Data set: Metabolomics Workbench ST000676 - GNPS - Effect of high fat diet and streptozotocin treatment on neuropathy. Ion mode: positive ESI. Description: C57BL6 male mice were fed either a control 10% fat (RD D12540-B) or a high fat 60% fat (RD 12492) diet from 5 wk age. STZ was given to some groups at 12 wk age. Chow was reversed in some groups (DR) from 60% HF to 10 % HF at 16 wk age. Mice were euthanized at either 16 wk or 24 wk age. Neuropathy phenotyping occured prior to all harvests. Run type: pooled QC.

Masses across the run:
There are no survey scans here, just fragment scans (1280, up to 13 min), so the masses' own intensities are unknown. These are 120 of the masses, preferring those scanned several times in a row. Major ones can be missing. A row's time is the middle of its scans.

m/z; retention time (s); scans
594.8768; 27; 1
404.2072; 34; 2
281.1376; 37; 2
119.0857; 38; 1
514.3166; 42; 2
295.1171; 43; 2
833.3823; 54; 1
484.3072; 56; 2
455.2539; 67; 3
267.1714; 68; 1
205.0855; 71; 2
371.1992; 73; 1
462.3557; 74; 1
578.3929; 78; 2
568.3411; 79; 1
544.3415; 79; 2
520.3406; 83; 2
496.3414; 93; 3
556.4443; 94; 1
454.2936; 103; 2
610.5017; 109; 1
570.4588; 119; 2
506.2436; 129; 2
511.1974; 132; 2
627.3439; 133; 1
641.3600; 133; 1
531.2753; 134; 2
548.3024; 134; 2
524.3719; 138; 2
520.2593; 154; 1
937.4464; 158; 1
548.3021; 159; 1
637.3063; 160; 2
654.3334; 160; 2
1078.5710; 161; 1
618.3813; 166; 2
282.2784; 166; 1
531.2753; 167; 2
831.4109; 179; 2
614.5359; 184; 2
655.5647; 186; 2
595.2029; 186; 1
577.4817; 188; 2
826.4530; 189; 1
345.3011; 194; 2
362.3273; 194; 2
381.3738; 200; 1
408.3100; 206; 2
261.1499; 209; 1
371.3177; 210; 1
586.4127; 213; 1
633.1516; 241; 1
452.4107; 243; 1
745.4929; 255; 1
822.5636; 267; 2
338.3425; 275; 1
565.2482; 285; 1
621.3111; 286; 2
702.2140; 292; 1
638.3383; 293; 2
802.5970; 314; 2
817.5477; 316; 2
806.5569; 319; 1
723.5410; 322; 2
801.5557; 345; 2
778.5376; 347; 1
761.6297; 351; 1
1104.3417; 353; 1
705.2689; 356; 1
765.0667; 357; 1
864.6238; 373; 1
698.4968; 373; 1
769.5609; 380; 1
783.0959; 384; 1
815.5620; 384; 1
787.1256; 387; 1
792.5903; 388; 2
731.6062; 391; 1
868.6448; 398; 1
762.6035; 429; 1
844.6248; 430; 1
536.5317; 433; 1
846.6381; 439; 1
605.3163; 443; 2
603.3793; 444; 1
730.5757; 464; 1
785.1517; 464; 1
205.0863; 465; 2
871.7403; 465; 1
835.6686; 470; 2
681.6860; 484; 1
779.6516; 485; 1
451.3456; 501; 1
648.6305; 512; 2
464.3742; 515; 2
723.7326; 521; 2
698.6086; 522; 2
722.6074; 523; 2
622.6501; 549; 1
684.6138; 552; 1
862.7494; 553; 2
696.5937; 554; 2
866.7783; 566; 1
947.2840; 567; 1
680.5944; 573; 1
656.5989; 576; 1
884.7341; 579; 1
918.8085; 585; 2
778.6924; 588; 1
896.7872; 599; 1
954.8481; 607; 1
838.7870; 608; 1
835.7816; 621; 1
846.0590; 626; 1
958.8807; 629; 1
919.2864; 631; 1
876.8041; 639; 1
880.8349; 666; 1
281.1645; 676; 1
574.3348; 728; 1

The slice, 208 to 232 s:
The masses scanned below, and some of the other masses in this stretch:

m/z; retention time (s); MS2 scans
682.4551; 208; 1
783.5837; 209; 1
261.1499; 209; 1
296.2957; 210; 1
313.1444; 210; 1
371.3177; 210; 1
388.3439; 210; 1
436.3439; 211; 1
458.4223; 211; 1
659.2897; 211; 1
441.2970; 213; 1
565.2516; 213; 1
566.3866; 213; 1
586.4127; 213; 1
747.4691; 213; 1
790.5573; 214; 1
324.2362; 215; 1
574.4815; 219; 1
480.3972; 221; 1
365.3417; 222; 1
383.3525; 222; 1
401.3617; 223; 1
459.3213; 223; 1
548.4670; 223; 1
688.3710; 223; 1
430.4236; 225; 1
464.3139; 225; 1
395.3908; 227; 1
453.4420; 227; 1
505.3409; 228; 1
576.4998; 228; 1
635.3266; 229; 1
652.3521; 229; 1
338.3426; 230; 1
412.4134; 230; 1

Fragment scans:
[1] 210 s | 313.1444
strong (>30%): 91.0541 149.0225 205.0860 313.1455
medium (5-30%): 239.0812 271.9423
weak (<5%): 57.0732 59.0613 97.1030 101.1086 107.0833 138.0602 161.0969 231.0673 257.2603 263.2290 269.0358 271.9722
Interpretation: [M+H]+ of C19H20O4; probably Benzyl butyl phthalate, CCCCOC(=O)c1ccccc1C(=O)OCc1ccccc1 or a near isomer. Likely class: Benzene and substituted derivatives.
Peaks:
  91.0541 C7H7+
  149.0225 C8H5O3+ (C11H16O lost)
  205.0860 C12H13O3+ (C7H8O lost)
  313.1455 precursor

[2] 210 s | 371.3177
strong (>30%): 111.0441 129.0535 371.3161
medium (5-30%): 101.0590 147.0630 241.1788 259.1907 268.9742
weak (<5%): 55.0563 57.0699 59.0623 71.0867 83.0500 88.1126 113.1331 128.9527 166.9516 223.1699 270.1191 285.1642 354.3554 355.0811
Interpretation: [M+H]+, C22H42O4, CCCCC(CC)COC(=O)CCCCC(=O)OCC(CC)CCCC, Di(2-ethylhexyl) adipate [level 2]. Compound class: Fatty Acyls.
Peaks:
  57.0699 C4H9+ from *CCCC
  83.0500 C5H7O+
  101.0590 C5H9O2+
  111.0441 C6H7O2+
  129.0535 C6H9O3+
  241.1788 C14H25O3+ from *C(=O)CCCCC(=O)OCC(CC)CCCC
  259.1907 C14H27O4+ from *OC(=O)CCCCC(=O)OCC(CC)CCCC
  371.3161 precursor

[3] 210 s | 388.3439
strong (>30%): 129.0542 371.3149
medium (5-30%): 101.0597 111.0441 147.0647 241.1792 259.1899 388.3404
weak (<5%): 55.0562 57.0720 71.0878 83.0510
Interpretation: Comes out with scan 2, and the two masses fit one molecule, C22H42O4, as [M+H]+ there and [M+NH4]+ here. Likely Di(2-ethylhexyl) adipate, CCCCC(CC)COC(=O)CCCCC(=O)OCC(CC)CCCC (C22H42O4, [M+NH4]+). Likely class: Fatty Acyls.
Peaks:
  101.0597 C5H9O2+
  111.0441 C6H7O2+
  129.0542 C6H9O3+
  147.0647 C6H11O4+
  259.1899 C14H27O4+ from *OC(=O)CCCCC(=O)OCC(CC)CCCC
  371.3149 C22H43O4+ (NH3 lost)
  388.3404 precursor
Ranked candidates for C22H42O4 [M+NH4]+:
  Di(2-ethylhexyl) adipate, CCCCC(CC)COC(=O)CCCCC(=O)OCC(CC)CCCC: 0.85
  Dioctyl adipate, CCCCCCCCOC(=O)CCCCC(=O)OCCCCCCCC: 0.07
  other: 0.08

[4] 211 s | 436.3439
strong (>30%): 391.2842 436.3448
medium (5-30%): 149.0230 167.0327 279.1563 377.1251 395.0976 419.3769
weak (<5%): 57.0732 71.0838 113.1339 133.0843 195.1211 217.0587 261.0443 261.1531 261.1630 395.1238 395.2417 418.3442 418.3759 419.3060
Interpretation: Ion C26H46NO4+, likely [M+NH4]+ of C26H42O4; structure open. Likely class: Benzene and substituted derivatives. This scan alone may not settle the call.
Peaks:
  149.0230 C8H5O3+
  167.0327 C8H7O4+
  391.2842 C24H39O4+ (C2H7N lost)
  436.3448 precursor

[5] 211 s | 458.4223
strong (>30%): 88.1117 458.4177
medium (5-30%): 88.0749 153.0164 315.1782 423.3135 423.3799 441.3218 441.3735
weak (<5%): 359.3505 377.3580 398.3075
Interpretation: Formula candidates: C27H56NO4+ 0.62. If C27H56NO4+: peaks explained: 88.1117 C5H14N+, 88.0749 C4H10NO+. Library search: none.

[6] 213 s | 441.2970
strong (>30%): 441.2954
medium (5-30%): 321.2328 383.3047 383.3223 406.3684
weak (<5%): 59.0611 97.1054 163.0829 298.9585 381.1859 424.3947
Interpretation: Comes out with scan 4, and the two masses fit one molecule, C26H42O4, as [M+NH4]+ there and [M+Na]+ here. That would make the ion C26H42NaO4+.

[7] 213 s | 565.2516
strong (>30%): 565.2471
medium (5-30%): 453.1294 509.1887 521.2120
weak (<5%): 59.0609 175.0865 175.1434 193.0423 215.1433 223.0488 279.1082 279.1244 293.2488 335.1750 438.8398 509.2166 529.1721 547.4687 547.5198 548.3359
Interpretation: Losses from the precursor: C4H8 to 509.1887. Fragments with one fitting formula: 59.0609 C2H7N2+. No formula scored well. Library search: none.

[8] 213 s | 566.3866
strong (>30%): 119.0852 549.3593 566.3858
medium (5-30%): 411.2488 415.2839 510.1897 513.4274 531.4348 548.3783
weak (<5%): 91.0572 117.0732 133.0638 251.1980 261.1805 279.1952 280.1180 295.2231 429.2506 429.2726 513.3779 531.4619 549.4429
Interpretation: Formula only (level 4): C27H53N5O6, [M+Na]+.
Peaks:
  119.0852 C9H11+
  548.3783 C27H51N5NaO5+ (H2O lost)
  549.3593 C27H50N4NaO6+ (NH3 lost)
  566.3858 precursor

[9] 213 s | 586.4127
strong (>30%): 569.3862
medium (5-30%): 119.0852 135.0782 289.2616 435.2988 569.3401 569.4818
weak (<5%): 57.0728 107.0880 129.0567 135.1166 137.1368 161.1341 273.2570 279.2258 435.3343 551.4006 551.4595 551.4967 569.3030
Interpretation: Losses from the precursor: NH3 to 569.3862. Fragments with one fitting formula: 119.0852 C9H11+. No formula scored well. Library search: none.

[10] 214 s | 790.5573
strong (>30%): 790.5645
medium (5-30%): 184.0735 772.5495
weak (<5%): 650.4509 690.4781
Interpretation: Tentative composition C42H81NO10P+. Likely class: Glycerophospholipids.
Peaks:
  184.0735 C5H15NO4P+
  772.5495 C42H79NO9P+ (H2O lost)
  790.5645 precursor

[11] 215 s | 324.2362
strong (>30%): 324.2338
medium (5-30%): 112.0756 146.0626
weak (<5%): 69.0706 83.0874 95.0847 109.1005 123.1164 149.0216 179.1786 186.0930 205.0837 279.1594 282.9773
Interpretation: Formula candidates: C19H34NOS+ 0.73. The first would be C19H33NOS as [M+H]+. If C19H34NOS+: fragments: 179.1786 C13H23+, 146.0626 C6H12NOS+, 123.1164 C9H15+, 112.0756 C6H10NO+, 109.1005 C8H13+, 95.0847 C7H11+, 69.0706 C5H9+. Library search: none.

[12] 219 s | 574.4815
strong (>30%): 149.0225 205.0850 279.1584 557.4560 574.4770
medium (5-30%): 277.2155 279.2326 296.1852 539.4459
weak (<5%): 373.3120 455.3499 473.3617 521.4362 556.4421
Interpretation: Losses from the precursor: NH3 to 557.4560. Formula candidates: C34H65NNaO4+ 0.14. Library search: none.

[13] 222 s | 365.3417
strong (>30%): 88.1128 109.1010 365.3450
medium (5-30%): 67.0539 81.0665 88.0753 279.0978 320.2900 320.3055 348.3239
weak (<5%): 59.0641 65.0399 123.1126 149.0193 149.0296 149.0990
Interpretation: Fragments with one fitting formula: 109.1010 C8H13+, 88.1128 C5H14N+, 88.0753 C4H10NO+, 67.0539 C5H7+. No formula scored well. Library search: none.

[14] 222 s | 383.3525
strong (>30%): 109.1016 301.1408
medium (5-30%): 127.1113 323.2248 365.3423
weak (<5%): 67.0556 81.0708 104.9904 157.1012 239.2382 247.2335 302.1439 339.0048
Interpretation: Tentative composition C24H47O3+.

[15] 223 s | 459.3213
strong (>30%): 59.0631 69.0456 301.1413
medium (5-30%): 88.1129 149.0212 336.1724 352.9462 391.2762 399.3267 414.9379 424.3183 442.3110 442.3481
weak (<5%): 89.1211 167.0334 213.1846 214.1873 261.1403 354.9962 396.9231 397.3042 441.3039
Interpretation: Fragments with one fitting formula: 88.1129 C5H14N+, 69.0456 C3H5N2+. No formula scored well. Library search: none.

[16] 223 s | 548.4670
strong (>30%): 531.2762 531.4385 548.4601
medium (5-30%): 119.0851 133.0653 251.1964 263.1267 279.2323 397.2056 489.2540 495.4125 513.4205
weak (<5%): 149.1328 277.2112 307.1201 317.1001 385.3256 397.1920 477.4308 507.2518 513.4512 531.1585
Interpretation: Losses from the precursor: NH3 to 531.4385. Fragments with one fitting formula: 119.0851 C9H11+. No formula scored well. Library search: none.

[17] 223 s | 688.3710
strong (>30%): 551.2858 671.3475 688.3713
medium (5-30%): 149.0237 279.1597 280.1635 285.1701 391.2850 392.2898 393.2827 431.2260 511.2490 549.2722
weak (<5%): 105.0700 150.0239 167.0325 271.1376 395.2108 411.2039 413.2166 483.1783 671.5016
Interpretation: Fragments with one fitting formula: 105.0700 C8H9+. No formula scored well. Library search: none.

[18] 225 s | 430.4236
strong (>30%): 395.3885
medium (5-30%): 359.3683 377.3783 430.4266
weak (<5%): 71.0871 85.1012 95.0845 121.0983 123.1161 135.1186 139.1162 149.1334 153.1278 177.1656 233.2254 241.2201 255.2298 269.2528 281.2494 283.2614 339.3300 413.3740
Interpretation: Ion C26H56NO3+, likely [M+NH4]+ of C26H52O3; structure open. Likely class: Fatty Acyls.
Peaks:
  359.3683 C26H47+
  377.3783 C26H49O+ (2 H2O + NH3 lost)
  395.3885 C26H51O2+ (H2O + NH3 lost)
  430.4266 precursor
Ranked candidates for C26H52O3 [M+NH4]+:
  9-hydroxyhexacosanoic acid, CCCCCCCCCCCCCCCCCC(O)CCCCCCCC(=O)O: 0.07
  12-hydroxyhexacosanoic acid, CCCCCCCCCCCCCCC(O)CCCCCCCCCCC(=O)O: 0.04
  20-hydroxyhexacosanoic acid, CCCCCCC(O)CCCCCCCCCCCCCCCCCCC(=O)O: 0.03
  7-hydroxyhexacosanoic acid, CCCCCCCCCCCCCCCCCCCC(O)CCCCCC(=O)O: 0.03
  25-hydroxyhexacosanoic acid, CC(O)CCCCCCCCCCCCCCCCCCCCCCCC(=O)O: 0.03
  other: 0.80

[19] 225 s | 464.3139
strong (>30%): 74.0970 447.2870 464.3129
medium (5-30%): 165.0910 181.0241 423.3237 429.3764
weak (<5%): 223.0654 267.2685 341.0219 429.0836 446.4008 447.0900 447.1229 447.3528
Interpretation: Losses from the precursor: NH3 to 447.2870. Formula candidates: C25H42N3O5+ 0.50; C30H42NO3+ 0.15. If C25H42N3O5+: peaks explained: 447.2870 C25H39N2O5+, 181.0241 C7H5N2O4+, 165.0910 C10H13O2+, 74.0970 C4H12N+. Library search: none.

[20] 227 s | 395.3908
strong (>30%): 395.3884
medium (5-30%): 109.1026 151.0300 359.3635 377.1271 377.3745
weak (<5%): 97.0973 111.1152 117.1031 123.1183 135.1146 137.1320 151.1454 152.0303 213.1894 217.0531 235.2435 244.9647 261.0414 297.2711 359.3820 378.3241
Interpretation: Tentative composition C26H51O2+. This scan alone may not settle the call.

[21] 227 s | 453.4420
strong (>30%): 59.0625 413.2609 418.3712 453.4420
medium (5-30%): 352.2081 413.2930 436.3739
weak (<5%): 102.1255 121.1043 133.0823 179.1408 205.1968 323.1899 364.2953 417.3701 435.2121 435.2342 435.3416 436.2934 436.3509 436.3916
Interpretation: Tentative composition C28H57N2O2+. Another ion of the same compound would help confirm this.

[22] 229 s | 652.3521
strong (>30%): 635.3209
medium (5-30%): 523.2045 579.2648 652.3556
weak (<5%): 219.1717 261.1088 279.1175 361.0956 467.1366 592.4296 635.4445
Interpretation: Tentative composition C34H56NO7P2+.

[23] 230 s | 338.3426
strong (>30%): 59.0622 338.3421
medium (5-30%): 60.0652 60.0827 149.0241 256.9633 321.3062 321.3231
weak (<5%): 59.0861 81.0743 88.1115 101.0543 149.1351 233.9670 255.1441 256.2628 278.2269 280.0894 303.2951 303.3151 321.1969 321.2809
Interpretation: Composition C22H44NO+; not identified further. This scan alone may not settle the call.

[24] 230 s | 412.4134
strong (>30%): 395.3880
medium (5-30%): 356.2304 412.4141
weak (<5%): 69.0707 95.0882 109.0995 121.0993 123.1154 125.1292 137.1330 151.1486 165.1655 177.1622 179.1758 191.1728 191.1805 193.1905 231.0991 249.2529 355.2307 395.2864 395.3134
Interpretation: Formula candidates: C26H54NO2+ 0.67. The first would be C26H53NO2 as [M+H]+. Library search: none.

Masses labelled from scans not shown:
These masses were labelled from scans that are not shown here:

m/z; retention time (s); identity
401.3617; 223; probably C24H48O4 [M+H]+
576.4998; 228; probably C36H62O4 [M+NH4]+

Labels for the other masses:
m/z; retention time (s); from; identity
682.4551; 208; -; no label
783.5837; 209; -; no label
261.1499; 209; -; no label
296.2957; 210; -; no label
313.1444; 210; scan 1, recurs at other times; likely Benzyl butyl phthalate or an isomer, C19H20O4 [M+H]+, usually a lab contaminant (perhaps background, or a peak's tail)
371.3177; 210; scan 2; putatively Di(2-ethylhexyl) adipate, C22H42O4 [M+H]+, usually a lab contaminant
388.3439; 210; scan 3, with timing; probably [M+NH4]+ of the molecule that gives 371.3177 (putatively Di(2-ethylhexyl) adipate), usually a lab contaminant
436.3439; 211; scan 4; probably C26H42O4 [M+NH4]+
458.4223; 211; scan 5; no label
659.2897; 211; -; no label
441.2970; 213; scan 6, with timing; probably [M+Na]+ of the molecule that gives 436.3439 (C26H42O4)
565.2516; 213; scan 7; no label
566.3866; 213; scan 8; probably C27H53N5O6 [M+Na]+
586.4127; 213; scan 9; no label
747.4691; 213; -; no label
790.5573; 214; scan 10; tentatively C42H81NO10P+
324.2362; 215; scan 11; no label
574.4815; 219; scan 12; no label
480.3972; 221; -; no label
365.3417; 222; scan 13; no label
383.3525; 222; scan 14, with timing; probably [M+H-H2O]+ of the molecule that gives 401.3617 (C24H48O4)
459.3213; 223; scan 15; no label
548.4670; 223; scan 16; no label
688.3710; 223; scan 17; no label
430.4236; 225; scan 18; probably C26H52O3 [M+NH4]+
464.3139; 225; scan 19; no label
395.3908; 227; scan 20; tentatively C26H51O2+
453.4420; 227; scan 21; tentatively C28H57N2O2+
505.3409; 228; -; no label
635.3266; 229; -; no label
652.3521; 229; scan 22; tentatively C34H56NO7P2+
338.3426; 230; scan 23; probably C22H44NO+
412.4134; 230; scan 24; no label

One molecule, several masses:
- At 210 s, 2 masses probably come from one molecule, putatively Di(2-ethylhexyl) adipate (C22H42O4), usually a lab contaminant: 371.3177 [M+H]+ and 388.3439 [M+NH4]+.
- At 211 s, 2 masses probably come from one molecule, C26H42O4: 436.3439 [M+NH4]+ and 441.2970 [M+Na]+.
- At 223 s, 2 masses probably come from one molecule, C24H48O4: 401.3617 [M+H]+ and 383.3525 [M+H-H2O]+.